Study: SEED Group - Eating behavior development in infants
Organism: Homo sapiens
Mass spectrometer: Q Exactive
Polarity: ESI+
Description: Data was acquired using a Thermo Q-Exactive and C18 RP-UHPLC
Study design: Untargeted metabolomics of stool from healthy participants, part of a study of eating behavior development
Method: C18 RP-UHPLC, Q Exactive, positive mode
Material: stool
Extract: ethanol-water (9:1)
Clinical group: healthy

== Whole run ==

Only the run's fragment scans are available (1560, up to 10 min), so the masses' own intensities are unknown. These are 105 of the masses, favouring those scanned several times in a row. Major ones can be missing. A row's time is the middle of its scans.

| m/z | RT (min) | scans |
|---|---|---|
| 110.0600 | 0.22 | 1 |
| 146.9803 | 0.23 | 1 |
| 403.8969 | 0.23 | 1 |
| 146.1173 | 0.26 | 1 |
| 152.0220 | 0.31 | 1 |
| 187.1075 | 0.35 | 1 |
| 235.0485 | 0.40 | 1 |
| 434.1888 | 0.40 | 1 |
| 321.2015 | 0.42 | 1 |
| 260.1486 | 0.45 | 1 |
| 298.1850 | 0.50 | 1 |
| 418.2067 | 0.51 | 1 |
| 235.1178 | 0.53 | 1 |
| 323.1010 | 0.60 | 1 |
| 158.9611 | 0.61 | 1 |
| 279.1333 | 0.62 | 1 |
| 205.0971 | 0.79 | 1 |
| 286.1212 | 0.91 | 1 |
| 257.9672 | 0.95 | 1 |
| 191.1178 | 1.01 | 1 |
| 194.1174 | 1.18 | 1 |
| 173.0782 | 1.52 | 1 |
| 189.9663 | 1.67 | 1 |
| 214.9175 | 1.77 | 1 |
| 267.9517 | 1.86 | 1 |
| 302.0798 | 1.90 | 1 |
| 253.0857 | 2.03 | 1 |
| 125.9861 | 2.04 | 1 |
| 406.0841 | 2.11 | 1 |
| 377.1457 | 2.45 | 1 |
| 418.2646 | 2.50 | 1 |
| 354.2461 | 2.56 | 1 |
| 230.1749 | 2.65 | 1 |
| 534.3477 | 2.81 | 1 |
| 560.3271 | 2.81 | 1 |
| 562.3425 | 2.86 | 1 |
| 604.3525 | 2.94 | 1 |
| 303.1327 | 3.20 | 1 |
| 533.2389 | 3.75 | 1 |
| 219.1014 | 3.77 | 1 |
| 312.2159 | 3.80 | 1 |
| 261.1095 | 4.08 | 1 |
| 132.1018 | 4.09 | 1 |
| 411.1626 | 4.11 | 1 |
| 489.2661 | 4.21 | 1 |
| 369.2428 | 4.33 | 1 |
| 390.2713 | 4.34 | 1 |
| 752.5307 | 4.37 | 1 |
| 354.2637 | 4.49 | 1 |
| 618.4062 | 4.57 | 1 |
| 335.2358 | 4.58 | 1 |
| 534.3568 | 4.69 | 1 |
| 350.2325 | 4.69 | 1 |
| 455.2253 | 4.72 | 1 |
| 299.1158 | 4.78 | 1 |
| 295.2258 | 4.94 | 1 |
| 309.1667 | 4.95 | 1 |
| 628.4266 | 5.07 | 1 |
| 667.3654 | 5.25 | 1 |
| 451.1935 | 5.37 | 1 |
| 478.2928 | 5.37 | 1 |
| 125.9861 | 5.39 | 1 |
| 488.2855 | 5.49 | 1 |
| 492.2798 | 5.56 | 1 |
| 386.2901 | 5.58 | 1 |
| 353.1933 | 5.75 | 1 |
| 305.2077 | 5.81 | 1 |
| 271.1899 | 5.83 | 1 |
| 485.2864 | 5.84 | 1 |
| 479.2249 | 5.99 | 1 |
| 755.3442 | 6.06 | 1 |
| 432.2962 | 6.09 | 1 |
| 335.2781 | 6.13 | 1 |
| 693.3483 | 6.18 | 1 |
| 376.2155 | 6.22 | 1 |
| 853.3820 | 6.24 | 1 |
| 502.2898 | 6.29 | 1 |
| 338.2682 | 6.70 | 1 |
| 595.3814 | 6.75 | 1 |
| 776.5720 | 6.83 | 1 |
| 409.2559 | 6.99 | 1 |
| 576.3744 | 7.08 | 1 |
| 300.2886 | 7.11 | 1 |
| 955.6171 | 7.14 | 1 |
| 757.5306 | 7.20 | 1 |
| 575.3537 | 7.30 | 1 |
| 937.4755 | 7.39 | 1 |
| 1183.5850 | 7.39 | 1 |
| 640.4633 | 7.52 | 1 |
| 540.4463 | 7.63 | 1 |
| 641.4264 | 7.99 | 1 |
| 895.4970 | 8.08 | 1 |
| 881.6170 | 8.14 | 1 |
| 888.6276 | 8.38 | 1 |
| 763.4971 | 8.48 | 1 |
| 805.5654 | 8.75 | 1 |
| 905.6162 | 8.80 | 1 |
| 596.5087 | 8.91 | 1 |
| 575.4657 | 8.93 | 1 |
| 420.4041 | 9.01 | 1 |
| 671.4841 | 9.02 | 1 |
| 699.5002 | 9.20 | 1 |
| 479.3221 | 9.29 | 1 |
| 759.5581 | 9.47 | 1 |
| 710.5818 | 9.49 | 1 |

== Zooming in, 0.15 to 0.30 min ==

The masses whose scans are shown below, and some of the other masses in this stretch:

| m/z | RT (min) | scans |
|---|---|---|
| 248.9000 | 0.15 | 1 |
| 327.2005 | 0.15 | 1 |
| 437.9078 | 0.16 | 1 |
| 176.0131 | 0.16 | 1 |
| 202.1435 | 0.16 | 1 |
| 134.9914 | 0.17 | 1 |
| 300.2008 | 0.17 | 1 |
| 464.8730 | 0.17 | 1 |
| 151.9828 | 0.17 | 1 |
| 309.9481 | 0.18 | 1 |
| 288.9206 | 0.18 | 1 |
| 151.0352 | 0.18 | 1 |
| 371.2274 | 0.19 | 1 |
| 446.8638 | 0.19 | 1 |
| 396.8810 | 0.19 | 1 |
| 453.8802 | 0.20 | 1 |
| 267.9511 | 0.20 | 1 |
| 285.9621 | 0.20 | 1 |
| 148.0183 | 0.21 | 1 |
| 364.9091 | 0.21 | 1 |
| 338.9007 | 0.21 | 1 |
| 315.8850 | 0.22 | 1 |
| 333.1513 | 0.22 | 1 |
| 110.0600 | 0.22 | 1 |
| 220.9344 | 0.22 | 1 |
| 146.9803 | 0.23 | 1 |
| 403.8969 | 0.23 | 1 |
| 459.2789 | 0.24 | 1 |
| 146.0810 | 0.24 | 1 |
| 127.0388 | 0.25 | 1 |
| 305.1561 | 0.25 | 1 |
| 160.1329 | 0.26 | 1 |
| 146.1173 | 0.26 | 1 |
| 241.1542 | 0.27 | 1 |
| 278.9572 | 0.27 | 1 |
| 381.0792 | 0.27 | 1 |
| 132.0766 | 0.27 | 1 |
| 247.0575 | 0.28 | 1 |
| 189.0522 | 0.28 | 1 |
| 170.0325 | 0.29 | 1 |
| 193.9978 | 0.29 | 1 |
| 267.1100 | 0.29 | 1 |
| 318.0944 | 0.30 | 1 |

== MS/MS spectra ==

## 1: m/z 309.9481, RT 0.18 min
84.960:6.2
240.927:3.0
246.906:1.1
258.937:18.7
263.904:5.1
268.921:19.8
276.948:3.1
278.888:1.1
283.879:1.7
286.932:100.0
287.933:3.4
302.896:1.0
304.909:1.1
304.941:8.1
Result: Likely inorganic or metal-containing ion.

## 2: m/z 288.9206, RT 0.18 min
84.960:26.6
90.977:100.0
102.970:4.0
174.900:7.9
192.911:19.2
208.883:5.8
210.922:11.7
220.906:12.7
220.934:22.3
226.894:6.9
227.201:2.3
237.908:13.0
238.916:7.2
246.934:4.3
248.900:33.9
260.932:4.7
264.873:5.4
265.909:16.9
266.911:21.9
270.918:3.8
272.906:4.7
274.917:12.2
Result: Likely inorganic or metal-containing ion.

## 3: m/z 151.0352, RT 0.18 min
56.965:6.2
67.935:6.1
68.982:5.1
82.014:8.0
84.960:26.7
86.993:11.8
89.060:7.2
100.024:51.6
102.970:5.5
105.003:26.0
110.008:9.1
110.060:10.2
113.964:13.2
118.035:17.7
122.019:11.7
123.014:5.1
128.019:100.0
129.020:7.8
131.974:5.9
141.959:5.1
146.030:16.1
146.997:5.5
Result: Reads as magnesium adduct ion (MgC5H7N2O2+). A better scan would help confirm this.

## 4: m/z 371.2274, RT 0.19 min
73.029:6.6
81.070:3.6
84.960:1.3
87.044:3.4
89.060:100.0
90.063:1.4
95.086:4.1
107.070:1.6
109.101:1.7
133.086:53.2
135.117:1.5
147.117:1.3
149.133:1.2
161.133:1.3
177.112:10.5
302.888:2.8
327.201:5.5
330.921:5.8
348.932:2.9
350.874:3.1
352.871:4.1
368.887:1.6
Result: Likely Octaethylene glycol, OCCOCCOCCOCCOCCOCCOCCOCCO (C16H34O9, [M+H]+). Likely class: Organooxygen compounds.
Peaks: 327.201 C14H31O8+; 177.112 C8H17O4+ (piece *CCOCCOCCOCCO); 95.086 C7H11+; 89.060 C4H9O2+ (piece *CCOCCO); 73.029 C3H5O2+
Candidates for C16H34O9 [M+H]+, with the chance of each: Octaethylene glycol, OCCOCCOCCOCCOCCOCCOCCOCCO (0.90); not listed (0.10)

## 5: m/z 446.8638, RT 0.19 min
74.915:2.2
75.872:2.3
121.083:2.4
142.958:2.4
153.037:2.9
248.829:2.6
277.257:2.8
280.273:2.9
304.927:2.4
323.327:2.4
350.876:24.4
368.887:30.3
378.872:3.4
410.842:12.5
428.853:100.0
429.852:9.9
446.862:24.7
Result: Likely inorganic or metal-containing ion.

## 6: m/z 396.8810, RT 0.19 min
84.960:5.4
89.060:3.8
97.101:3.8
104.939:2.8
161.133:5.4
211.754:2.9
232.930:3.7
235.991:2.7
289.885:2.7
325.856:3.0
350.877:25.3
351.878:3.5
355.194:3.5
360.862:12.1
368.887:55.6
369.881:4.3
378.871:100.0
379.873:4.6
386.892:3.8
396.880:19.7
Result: Likely inorganic or metal-containing ion.

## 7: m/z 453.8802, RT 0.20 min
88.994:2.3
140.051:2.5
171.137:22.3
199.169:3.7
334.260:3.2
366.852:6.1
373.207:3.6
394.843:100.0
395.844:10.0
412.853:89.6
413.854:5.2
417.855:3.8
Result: Likely inorganic or metal-containing ion.

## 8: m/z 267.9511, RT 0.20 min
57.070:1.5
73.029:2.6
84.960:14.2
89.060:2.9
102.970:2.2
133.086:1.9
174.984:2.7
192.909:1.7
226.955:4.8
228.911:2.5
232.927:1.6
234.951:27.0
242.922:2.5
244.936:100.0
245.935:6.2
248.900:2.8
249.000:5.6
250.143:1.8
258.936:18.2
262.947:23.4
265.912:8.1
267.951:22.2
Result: Likely inorganic or metal-containing ion.

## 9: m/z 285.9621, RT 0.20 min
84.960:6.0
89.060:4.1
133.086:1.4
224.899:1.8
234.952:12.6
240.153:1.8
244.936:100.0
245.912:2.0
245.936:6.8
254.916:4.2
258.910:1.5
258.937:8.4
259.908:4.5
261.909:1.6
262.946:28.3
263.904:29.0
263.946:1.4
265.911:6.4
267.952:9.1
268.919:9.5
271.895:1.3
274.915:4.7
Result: Likely inorganic or metal-containing ion.

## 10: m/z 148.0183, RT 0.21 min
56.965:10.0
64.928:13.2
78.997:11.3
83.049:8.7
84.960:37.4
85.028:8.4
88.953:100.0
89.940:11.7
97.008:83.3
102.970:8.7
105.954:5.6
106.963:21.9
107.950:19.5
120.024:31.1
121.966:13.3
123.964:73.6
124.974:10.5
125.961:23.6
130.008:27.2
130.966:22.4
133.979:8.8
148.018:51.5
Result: Precursor loses H2O to 130.008, CO to 120.024. Small ions: 85.028 C4H5O2+, 83.049 C5H7O+.

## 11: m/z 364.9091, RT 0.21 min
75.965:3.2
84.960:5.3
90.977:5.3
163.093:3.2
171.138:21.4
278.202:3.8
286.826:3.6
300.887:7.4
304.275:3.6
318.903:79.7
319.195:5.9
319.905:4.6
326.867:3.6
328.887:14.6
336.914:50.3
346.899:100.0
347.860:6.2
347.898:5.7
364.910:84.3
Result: Likely inorganic or metal-containing ion.

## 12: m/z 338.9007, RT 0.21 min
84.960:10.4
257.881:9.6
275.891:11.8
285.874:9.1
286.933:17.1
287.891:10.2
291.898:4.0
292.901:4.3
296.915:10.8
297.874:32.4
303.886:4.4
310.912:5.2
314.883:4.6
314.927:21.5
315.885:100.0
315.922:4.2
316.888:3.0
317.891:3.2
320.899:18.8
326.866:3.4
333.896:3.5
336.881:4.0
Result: Likely inorganic or metal-containing ion.

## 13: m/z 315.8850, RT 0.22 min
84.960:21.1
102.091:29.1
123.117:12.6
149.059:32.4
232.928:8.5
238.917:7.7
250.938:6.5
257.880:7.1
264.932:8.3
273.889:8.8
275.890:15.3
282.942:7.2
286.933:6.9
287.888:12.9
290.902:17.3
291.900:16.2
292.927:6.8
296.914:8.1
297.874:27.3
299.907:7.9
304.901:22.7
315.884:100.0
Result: Likely inorganic or metal-containing ion.

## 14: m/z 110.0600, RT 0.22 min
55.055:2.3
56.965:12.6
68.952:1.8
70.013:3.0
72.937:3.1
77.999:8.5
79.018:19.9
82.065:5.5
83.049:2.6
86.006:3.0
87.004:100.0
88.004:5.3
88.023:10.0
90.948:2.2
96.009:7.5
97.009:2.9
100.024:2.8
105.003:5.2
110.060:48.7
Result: Best ion formula, uncertain: C6H8NO+. A better scan would help confirm this. Some main peaks are unassigned, so the spectrum may be mixed.

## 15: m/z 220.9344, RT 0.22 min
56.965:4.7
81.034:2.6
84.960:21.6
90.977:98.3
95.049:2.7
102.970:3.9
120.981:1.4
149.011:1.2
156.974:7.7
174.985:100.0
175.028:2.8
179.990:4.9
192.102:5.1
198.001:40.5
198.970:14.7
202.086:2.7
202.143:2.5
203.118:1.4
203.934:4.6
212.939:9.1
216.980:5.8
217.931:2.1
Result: Likely inorganic or metal-containing ion.

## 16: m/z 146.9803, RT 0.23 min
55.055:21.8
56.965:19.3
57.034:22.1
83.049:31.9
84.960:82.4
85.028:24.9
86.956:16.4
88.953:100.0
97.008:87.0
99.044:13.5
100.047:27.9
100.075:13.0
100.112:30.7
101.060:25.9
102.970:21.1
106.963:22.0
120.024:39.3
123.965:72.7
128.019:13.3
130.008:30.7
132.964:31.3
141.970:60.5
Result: Likely inorganic or metal-containing ion. A better scan would help confirm this.

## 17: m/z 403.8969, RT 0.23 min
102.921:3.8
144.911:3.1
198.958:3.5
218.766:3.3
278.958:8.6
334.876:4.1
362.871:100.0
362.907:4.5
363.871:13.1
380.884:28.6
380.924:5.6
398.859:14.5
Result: Likely inorganic or metal-containing ion. A better scan would help confirm this.

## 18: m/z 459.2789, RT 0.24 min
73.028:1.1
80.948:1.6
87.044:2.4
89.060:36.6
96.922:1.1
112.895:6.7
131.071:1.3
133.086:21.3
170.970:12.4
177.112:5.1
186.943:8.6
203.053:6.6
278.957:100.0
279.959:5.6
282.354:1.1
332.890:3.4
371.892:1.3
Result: Ion formula C20H43O11+; adduct and structure open. Some main peaks are unassigned, so the spectrum may be mixed.

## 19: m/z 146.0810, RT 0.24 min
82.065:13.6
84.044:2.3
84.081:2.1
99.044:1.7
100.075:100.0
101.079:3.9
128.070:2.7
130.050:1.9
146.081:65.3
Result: Ion C6H12NO3+, likely [M+H]+ of C6H11NO3; structure open.
Peaks: 146.081 C6H12NO3+ (precursor); 100.075 C5H10NO+; 82.065 C5H8N+
Candidates for C6H11NO3 [M+H]+, with the chance of each: CN1CC(O)CC1C(=O)O (0.30); O=C(O)C1CCC(O)CN1 (0.09); not listed (0.61)

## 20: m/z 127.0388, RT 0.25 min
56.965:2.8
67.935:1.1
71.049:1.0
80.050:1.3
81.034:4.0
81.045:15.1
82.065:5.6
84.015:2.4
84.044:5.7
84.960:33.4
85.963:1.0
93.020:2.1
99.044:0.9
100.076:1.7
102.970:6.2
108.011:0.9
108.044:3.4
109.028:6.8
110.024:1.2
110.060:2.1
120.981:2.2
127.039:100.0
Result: Best ion formula, uncertain: C6H7O3+.

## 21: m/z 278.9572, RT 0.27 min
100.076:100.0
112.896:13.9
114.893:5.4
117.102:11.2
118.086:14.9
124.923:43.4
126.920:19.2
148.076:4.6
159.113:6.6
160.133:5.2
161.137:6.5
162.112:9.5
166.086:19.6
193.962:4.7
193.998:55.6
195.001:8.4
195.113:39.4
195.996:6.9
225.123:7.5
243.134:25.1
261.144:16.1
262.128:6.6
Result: No annotation.

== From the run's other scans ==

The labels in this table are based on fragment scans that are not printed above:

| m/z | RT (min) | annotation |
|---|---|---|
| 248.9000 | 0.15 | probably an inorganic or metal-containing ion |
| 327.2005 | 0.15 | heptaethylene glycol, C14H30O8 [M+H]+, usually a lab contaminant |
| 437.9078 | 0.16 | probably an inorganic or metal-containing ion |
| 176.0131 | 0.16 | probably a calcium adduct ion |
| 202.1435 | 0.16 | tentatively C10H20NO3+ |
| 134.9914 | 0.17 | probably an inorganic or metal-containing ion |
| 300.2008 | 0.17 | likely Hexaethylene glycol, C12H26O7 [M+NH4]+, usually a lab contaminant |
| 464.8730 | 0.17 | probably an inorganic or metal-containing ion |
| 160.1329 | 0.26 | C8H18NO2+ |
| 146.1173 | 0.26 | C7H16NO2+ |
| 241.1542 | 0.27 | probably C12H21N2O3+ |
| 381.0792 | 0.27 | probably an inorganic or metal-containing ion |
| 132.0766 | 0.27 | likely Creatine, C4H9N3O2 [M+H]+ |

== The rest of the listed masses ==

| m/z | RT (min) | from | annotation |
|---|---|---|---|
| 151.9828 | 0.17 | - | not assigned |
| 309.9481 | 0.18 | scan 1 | probably an inorganic or metal-containing ion |
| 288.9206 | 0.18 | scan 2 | probably an inorganic or metal-containing ion |
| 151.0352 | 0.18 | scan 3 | probably a magnesium adduct ion |
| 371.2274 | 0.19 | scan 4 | likely Octaethylene glycol, C16H34O9 [M+H]+, usually a lab contaminant |
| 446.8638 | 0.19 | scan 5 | probably an inorganic or metal-containing ion |
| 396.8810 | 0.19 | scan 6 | probably an inorganic or metal-containing ion |
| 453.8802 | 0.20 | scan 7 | probably an inorganic or metal-containing ion |
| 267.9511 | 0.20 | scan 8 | probably an inorganic or metal-containing ion |
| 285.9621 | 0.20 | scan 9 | probably an inorganic or metal-containing ion |
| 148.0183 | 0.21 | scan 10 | not assigned |
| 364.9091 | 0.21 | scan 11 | probably an inorganic or metal-containing ion |
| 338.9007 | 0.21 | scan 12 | probably an inorganic or metal-containing ion |
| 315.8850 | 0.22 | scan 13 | probably an inorganic or metal-containing ion |
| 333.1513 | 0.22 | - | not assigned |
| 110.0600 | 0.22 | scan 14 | tentatively C6H8NO+ (the spectrum may be mixed) |
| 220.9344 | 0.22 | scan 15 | probably an inorganic or metal-containing ion |
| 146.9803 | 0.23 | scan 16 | probably an inorganic or metal-containing ion |
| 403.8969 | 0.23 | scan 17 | probably an inorganic or metal-containing ion |
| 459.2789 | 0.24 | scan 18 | probably C20H43O11+ (the spectrum may be mixed) |
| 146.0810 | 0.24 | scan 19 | probably C6H11NO3 [M+H]+ |
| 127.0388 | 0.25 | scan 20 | tentatively C6H7O3+ |
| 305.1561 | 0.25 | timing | probably [M+Na]+ of the molecule that gives 300.2008 (likely Hexaethylene glycol), usually a lab contaminant |
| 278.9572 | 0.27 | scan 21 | not assigned |
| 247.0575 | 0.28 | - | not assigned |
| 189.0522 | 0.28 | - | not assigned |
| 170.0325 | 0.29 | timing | probably [M+K]+ of the molecule that gives 132.0766 (likely Creatine) |
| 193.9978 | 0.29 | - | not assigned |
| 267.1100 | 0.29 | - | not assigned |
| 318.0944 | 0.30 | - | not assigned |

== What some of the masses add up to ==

- At 0.17 min, 2 masses probably come from one molecule, likely Hexaethylene glycol (C12H26O7), usually a lab contaminant: 300.2008 [M+NH4]+ and 305.1561 [M+Na]+.
- At 0.27 min, 2 masses probably come from one molecule, likely Creatine (C4H9N3O2): 132.0766 [M+H]+ and 170.0325 [M+K]+.